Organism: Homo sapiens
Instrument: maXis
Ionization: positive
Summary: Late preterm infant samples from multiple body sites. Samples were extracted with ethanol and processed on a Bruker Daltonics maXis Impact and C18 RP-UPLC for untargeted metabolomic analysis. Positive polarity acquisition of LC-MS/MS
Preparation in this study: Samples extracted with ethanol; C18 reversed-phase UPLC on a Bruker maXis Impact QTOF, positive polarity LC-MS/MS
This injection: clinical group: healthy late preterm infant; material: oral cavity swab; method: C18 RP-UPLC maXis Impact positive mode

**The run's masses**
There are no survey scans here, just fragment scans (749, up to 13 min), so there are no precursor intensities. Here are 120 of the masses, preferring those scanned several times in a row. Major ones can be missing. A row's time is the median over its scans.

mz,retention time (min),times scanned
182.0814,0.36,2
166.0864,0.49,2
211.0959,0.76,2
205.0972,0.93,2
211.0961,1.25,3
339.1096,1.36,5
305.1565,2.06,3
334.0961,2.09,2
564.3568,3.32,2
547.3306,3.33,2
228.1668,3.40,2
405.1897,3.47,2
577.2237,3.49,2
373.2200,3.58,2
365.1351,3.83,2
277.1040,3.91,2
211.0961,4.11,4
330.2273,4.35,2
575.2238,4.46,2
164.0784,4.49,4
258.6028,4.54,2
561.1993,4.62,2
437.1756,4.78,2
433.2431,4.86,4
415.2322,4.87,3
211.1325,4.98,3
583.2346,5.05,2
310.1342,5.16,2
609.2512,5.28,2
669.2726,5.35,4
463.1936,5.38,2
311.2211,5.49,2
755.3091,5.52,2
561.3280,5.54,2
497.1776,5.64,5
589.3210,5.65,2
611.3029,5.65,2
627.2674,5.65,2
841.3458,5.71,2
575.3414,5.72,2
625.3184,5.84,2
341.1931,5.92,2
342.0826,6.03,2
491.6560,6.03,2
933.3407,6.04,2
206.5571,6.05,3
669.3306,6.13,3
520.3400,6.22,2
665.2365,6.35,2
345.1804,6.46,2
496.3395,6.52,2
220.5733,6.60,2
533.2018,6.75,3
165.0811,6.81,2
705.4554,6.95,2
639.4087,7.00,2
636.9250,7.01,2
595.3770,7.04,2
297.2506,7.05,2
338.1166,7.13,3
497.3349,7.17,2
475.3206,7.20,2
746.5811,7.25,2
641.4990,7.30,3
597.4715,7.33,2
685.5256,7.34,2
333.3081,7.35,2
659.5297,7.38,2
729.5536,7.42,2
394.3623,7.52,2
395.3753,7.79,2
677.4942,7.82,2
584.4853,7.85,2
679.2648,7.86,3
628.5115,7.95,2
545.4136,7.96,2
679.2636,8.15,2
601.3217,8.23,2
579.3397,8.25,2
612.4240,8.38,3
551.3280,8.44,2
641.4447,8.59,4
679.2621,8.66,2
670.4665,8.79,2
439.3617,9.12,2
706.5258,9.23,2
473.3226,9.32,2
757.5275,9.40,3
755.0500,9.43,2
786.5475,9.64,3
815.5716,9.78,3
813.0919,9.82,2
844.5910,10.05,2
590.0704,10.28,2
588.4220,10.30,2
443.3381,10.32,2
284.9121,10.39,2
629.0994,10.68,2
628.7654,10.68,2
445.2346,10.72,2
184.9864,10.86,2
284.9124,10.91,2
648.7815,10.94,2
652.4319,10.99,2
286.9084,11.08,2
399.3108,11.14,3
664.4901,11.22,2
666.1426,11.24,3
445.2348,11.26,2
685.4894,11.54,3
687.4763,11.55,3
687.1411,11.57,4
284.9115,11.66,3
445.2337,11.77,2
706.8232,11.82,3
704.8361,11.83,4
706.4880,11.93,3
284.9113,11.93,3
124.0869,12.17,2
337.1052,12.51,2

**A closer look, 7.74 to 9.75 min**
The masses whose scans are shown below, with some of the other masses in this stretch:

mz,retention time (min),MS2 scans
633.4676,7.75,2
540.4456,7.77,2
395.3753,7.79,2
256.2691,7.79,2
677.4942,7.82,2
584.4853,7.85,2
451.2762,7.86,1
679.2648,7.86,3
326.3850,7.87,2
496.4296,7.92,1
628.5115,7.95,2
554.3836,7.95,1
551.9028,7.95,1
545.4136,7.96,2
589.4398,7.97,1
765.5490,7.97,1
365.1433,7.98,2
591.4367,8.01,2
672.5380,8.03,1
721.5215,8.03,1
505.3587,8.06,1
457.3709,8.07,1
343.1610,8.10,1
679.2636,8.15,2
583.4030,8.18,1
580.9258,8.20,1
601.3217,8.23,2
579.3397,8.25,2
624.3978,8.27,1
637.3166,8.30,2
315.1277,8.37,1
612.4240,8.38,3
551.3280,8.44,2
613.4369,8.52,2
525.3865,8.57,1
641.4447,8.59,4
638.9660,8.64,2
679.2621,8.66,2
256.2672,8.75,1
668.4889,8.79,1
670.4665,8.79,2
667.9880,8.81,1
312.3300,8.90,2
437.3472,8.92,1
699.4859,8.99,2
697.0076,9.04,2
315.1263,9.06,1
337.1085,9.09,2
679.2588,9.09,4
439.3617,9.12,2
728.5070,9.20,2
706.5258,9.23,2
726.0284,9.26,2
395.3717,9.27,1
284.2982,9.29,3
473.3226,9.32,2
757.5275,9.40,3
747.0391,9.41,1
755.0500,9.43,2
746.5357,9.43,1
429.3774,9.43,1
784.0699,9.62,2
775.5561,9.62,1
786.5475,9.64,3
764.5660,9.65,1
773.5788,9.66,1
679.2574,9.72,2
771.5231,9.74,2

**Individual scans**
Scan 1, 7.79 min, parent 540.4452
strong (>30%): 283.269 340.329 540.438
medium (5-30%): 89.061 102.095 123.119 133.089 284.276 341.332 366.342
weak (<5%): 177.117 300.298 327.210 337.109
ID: Ion formula probably C28H62NO8+. This scan alone may not settle the call.

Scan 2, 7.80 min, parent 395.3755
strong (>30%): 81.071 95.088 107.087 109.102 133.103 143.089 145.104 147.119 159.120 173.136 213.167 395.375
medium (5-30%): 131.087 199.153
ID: Small ions: 109.102 C8H13+, 81.071 C6H9+.

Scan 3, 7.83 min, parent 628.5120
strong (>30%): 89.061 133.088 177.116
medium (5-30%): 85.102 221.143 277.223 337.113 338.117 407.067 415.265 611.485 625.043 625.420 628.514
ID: Neutral losses: NH3 to 611.485. Small ions: 89.061 C4H9O2+, 85.102 C6H13+.

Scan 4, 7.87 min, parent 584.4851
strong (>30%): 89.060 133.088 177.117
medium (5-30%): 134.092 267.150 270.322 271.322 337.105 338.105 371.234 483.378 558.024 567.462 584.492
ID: Small ions: 89.060 C4H9O2+.

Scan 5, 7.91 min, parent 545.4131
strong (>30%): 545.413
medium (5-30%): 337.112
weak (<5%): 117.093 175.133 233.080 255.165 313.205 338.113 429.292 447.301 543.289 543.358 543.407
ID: Ion formula probably C32H58NaO5+. Another ion of the same compound would help confirm this.

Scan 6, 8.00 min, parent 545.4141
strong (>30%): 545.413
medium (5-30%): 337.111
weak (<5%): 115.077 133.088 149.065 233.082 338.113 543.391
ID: Ion formula probably C32H58NaO5+. Another ion of the same compound would help confirm this.

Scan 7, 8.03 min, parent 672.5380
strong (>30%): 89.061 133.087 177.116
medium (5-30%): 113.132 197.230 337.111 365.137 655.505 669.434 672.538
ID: Ion formula probably C38H74NO8+. This scan alone may not settle the call.
Peak assignments: 113.132: C8H17+; 655.505: C38H71O8+; 672.538: C38H74NO8+ precursor

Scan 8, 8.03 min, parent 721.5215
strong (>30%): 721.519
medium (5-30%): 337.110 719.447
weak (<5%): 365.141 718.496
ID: Ion formula probably C40H74NaO9+. Another ion of the same compound would help confirm this.

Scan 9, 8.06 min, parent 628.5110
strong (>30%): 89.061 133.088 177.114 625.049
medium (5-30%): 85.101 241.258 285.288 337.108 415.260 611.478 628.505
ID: Neutral losses: NH3 to 611.478. Small ions: 89.061 C4H9O2+, 85.101 C6H13+.

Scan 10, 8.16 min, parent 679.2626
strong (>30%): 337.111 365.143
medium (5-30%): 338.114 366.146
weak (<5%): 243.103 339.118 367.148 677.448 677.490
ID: Formula candidates: C33H43O15+ 0.29.

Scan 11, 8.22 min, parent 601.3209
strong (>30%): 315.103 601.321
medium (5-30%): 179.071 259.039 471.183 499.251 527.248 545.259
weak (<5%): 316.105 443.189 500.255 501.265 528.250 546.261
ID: Formula candidates: C30H49O12+ 0.28. Neutral losses: C4H8 to 545.259.

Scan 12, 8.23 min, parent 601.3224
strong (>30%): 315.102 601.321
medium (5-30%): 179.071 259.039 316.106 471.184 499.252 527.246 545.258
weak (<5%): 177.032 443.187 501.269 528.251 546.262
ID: Formula candidates: C30H49O12+ 0.32. Neutral losses: C4H8 to 545.258.

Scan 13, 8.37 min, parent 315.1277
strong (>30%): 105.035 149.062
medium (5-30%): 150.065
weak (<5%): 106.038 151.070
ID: Ion formula probably C18H19O5+. Some main peaks are unassigned, so the spectrum may be mixed.

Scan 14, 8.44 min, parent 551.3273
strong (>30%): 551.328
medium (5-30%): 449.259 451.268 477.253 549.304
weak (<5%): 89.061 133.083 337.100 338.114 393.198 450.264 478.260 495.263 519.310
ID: Ion C33H44FN2O4+, likely [M+H]+ of C33H43FN2O4; structure open. This scan alone may not settle the call.
Structure candidates for C33H43FN2O4 [M+H]+, most likely first: 0.27 Cc1nc2c(cc(C3CCC(C)(C)CC3)n2C)c(-c2cc(F)c3c(c2C)CCCO3)c1C(OC(C)(C)C)C(=O)O; 0.73 something else
Peak assignments: 337.100: C19H14FN2O3+; 338.114: C20H17FNO3+; 393.198: C24H26FN2O2+; 450.264: C28H36NO4+; 477.253: C29H34FN2O3+; 495.263: C29H36FN2O4+; 551.328: C33H44FN2O4+ precursor

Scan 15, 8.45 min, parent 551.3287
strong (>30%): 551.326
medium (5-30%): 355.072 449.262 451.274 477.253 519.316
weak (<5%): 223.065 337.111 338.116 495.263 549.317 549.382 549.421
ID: Ion C33H44FN2O4+, likely [M+H]+ of C33H43FN2O4; structure open. This scan alone may not settle the call.
Structure candidates for C33H43FN2O4 [M+H]+, most likely first: 0.27 Cc1nc2c(cc(C3CCC(C)(C)CC3)n2C)c(-c2cc(F)c3c(c2C)CCCO3)c1C(OC(C)(C)C)C(=O)O; 0.73 something else
Peak assignments: 223.065: C14H8FN2+; 338.116: C20H17FNO3+; 477.253: C29H34FN2O3+; 495.263: C29H36FN2O4+; 519.316: C32H43N2O4+; 551.326: C33H44FN2O4+ precursor

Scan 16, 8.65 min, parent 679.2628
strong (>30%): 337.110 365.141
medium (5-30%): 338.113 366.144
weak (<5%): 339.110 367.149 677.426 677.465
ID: Formula candidates: C33H43O15+ 0.29.

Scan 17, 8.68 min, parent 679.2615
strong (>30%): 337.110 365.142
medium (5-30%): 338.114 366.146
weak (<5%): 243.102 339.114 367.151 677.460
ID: Formula candidates: C33H43O15+ 0.39.

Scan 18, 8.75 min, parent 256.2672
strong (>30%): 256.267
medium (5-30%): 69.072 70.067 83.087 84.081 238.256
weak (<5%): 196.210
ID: Neutral losses: H2O to 238.256. Small ions: 83.087 C6H11+, 69.072 C5H9+.

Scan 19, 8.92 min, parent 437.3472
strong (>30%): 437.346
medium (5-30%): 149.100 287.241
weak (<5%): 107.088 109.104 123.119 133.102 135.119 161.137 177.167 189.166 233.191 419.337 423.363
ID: Ion formula C30H45O2+; adduct and structure open. This scan alone may not settle the call.

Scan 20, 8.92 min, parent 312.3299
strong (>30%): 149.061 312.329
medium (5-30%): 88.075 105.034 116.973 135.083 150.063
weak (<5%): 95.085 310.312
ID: Ion formula probably C20H42NO+. This scan alone may not settle the call.

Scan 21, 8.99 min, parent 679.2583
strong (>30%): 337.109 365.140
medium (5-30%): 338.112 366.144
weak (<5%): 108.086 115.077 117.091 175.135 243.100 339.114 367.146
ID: Formula candidates: C33H43O15+ 0.42.

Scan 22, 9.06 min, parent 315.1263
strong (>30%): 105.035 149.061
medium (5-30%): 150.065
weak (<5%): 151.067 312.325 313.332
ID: [M+H]+ of C18H18O5; probably Diethylene glycol dibenzoate, O=C(OCCOCCOC(=O)c1ccccc1)c1ccccc1 or a near isomer.
Structure candidates for C18H18O5 [M+H]+, most likely first: 0.45 Diethylene glycol dibenzoate, O=C(OCCOCCOC(=O)c1ccccc1)c1ccccc1; 0.55 something else
Peak assignments: 105.035: C7H5O+; 149.061: C9H9O2+

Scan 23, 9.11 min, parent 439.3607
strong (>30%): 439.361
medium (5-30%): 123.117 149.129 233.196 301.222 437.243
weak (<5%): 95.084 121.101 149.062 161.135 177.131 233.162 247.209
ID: Ion formula C30H47O2+; adduct and structure open. This scan alone may not settle the call.

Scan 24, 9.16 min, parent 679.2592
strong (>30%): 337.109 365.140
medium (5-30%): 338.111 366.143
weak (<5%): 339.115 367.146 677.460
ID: Formula candidates: C33H43O15+ 0.35.

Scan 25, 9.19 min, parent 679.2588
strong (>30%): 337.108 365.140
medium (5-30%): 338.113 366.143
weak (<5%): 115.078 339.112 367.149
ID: Formula candidates: C33H43O15+ 0.44; C31H44NaO15+ 0.10.

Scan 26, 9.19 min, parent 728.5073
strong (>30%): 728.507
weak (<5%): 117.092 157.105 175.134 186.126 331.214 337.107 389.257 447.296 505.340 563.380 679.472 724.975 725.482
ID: Formula candidates: C43H70NO8+ 0.19.

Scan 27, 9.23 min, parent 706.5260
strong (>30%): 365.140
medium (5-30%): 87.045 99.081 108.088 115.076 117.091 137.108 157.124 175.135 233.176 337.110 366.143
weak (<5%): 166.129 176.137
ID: Small ions: 137.108 C8H13N2+, 87.045 C4H7O2+.

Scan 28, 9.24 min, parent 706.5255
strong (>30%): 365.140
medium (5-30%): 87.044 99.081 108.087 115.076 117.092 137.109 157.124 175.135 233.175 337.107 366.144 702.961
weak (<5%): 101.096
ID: Small ions: 137.109 C8H13N2+, 87.044 C4H7O2+.

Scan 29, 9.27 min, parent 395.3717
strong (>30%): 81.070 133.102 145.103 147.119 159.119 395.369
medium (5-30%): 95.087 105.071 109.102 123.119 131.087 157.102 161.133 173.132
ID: Ion formula probably C29H47+. Likely class: Steroids and steroid derivatives. This scan alone may not settle the call.
Structure candidates, most likely first: 0.15 Ikshusterol, CCC(CCC(C)C1CCC2C3C(O)C=C4CC(O)CCC4(C)C3CCC12C)C(C)C as [M+H-2H2O]+; 0.04 Stigmast-4-ene-3,6-diol, CCC(CCC(C)C1CCC2C3CC(O)C4=CC(O)CCC4(C)C3CCC12C)C(C)C as [M+H-2H2O]+; 0.03 CCC(CCC(C)C1CCC2C3C=CC4=CC=CCC4(C)C3CCC12C)C(C)C as [M+H]+; 0.78 something else
Peak assignments: 81.070: C6H9+; 95.087: C7H11+; 105.071: C8H9+; 109.102: C8H13+; 133.102: C10H13+; 157.102: C12H13+; 161.133: C12H17+; 173.132: C13H17+; 395.369: C29H47+ precursor

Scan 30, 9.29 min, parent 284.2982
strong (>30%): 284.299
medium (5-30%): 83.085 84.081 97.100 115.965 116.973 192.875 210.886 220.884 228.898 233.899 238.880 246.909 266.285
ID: Neutral losses: H2O to 266.285. Small ions: 84.081 C5H10N+, 83.085 C6H11+.

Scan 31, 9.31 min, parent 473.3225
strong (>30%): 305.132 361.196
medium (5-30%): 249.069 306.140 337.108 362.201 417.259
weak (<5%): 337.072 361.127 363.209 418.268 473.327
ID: Ion C29H46O3P+, likely [M+H]+ of C29H45O3P; structure open. Likely class: Benzene and substituted derivatives. This scan alone may not settle the call.
Structure candidates for C29H45O3P [M+H]+, most likely first: 0.20 CC(C)(C)c1ccc(OP(C)(=O)Oc2ccc(C(C)(C)C)cc2C(C)(C)C)c(C(C)(C)C)c1; 0.11 bis(2,4-ditert-butylphenyl) methyl phosphite, COP(Oc1ccc(C(C)(C)C)cc1C(C)(C)C)Oc1ccc(C(C)(C)C)cc1C(C)(C)C; 0.09 Cc1cc(C(C)(C)C)c(OP(O)Oc2ccc(C(C)(C)C)cc2C(C)(C)C)c(C(C)(C)C)c1; 0.60 something else
Peak assignments: 305.132: C17H22O3P+; 361.196: C21H30O3P+; 363.209: C21H32O3P+

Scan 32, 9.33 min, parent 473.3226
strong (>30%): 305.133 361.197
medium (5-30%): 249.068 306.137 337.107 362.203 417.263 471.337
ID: Formula candidates: C24H45N2O7+ 0.10.

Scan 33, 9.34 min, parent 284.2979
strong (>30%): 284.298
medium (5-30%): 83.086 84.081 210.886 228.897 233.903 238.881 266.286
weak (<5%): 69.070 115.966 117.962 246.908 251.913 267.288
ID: Neutral losses: H2O to 266.286. Small ions: 84.081 C5H10N+, 83.086 C6H11+, 69.070 C5H9+.

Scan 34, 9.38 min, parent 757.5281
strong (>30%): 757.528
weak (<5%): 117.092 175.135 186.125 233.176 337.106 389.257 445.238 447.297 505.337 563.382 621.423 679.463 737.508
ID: Ion formula probably C42H75N2NaO6P+. Another ion of the same compound would help confirm this.
Peak assignments: 117.092: C6H13O2+; 186.125: C11H17NNa+; 445.238: C19H39N2NaO6P+; 757.528: C42H75N2NaO6P+ precursor

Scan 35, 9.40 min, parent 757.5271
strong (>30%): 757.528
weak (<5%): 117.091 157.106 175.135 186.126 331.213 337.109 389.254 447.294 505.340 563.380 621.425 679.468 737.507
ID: Ion formula probably C42H75N2NaO6P+. Another ion of the same compound would help confirm this.
Peak assignments: 117.091: C6H13O2+; 757.528: C42H75N2NaO6P+ precursor

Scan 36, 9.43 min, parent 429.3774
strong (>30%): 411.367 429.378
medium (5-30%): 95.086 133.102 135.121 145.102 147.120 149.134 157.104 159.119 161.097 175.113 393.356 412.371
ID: Formula candidates: C26H53O2S+ 0.11. Neutral losses: H2O to 411.367, 2 H2O to 393.356. Small ions: 149.134 C11H17+.

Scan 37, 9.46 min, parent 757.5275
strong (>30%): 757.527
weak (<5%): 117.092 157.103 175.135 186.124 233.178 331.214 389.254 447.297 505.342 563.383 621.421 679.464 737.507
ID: Ion formula probably C42H75N2NaO6P+. Another ion of the same compound would help confirm this.
Peak assignments: 117.092: C6H13O2+; 186.124: C11H17NNa+; 757.527: C42H75N2NaO6P+ precursor

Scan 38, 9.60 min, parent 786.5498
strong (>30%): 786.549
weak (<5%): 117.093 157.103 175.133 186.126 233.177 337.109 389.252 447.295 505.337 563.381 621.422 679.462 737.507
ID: A weak lead: PC O-36:6, C44H78NO7P, [M+Na]+. Another ion of the same compound would help confirm this.
Peak assignments: 175.133: C9H19O3+; 447.295: C25H45NaO3P+

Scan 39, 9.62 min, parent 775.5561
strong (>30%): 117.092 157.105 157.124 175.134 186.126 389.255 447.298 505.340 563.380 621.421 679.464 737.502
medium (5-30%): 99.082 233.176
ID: Small ions: 99.082 C6H11O+.

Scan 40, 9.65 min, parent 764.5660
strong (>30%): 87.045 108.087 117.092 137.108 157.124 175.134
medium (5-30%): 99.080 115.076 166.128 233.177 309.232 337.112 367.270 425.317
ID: Elutes with scan 38, and together they fit one molecule, C44H78NO7P, as [M+Na]+ there and [M+H]+ here. A weak lead: PC O-36:6, C44H78NO7P, [M+H]+. This scan alone may not settle the call.
Peak assignments: 87.045: C4H7O2+; 99.080: C6H11O+; 115.076: C6H11O2+; 117.092: C6H13O2+; 425.317: C25H46O3P+

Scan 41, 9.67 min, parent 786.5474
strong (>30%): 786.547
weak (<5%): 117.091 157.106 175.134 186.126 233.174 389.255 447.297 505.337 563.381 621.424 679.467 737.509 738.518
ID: A weak lead: PC O-36:6, C44H78NO7P, [M+Na]+. Another ion of the same compound would help confirm this.
Peak assignments: 117.091: C6H13O2+; 233.174: C12H25O4+; 786.547: C44H78NNaO7P+ precursor

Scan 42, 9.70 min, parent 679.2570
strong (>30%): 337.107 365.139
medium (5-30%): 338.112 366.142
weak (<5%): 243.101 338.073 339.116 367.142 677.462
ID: Formula candidates: C33H43O15+ 0.27.

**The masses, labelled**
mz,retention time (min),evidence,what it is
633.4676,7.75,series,"probably a PEG-type polymer or detergent, one of a series 44.026 Da apart in neutral mass"
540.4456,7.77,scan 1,tentatively C28H62NO8+
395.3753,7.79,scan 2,unknown
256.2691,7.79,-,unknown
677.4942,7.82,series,"probably a PEG-type polymer or detergent, one of a series 44.026 Da apart in neutral mass"
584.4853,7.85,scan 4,unknown
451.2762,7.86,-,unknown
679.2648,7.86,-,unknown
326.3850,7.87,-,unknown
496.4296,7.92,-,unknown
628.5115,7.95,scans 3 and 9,unknown
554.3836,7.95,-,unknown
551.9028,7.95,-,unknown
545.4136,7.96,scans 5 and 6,"tentatively C32H58NaO5+, in a PEG-type series, so probably a contaminant"
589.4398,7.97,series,"probably a PEG-type polymer or detergent, one of a series 44.026 Da apart in neutral mass"
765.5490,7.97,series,"probably a PEG-type polymer or detergent, one of a series 44.026 Da apart in neutral mass"
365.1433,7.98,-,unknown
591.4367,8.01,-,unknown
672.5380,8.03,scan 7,tentatively C38H74NO8+
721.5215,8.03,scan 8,"tentatively C40H74NaO9+, in a PEG-type series, so probably a contaminant"
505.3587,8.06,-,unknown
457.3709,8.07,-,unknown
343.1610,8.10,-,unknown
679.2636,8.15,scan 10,unknown
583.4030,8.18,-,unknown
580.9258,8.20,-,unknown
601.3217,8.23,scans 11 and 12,unknown
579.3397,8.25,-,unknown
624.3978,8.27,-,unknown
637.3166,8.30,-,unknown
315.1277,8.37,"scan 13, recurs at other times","tentatively C18H19O5+ (the spectrum may be mixed) (perhaps background, or a peak's tail)"
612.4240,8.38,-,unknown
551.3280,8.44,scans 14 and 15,probably C33H43FN2O4 [M+H]+
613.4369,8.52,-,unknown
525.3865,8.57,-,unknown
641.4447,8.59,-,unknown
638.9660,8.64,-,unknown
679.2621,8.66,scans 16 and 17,unknown
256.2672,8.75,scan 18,unknown
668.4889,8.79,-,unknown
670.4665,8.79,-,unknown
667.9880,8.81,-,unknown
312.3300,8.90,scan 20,tentatively C20H42NO+
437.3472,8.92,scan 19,probably C30H45O2+
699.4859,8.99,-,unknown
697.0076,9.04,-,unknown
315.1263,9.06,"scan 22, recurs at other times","likely Diethylene glycol dibenzoate or an isomer, C18H18O5 [M+H]+, usually a lab contaminant (perhaps background, or a peak's tail)"
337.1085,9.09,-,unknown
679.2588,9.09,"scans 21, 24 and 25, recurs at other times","unknown (perhaps background, or a peak's tail)"
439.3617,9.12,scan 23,probably C30H47O2+
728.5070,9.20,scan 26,unknown
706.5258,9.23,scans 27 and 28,unknown
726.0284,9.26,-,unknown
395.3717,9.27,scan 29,tentatively C29H47+
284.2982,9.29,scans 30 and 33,unknown
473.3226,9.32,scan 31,probably C29H45O3P [M+H]+
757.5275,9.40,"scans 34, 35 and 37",tentatively C42H75N2NaO6P+
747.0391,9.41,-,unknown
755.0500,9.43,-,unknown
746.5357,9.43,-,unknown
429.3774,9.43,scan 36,unknown
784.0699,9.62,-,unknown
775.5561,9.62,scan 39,unknown
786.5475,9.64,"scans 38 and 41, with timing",probably [M+Na]+ of the molecule that gives 764.5660 (tentatively PC O-36:6)
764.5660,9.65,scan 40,"tentatively PC O-36:6, C44H78NO7P [M+H]+"
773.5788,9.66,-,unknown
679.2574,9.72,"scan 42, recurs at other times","unknown (perhaps background, or a peak's tail)"
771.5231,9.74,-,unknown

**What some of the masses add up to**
- At 9.65 min, 2 masses probably come from one molecule, tentatively PC O-36:6 (C44H78NO7P): 764.5660 [M+H]+ and 786.5475 [M+Na]+.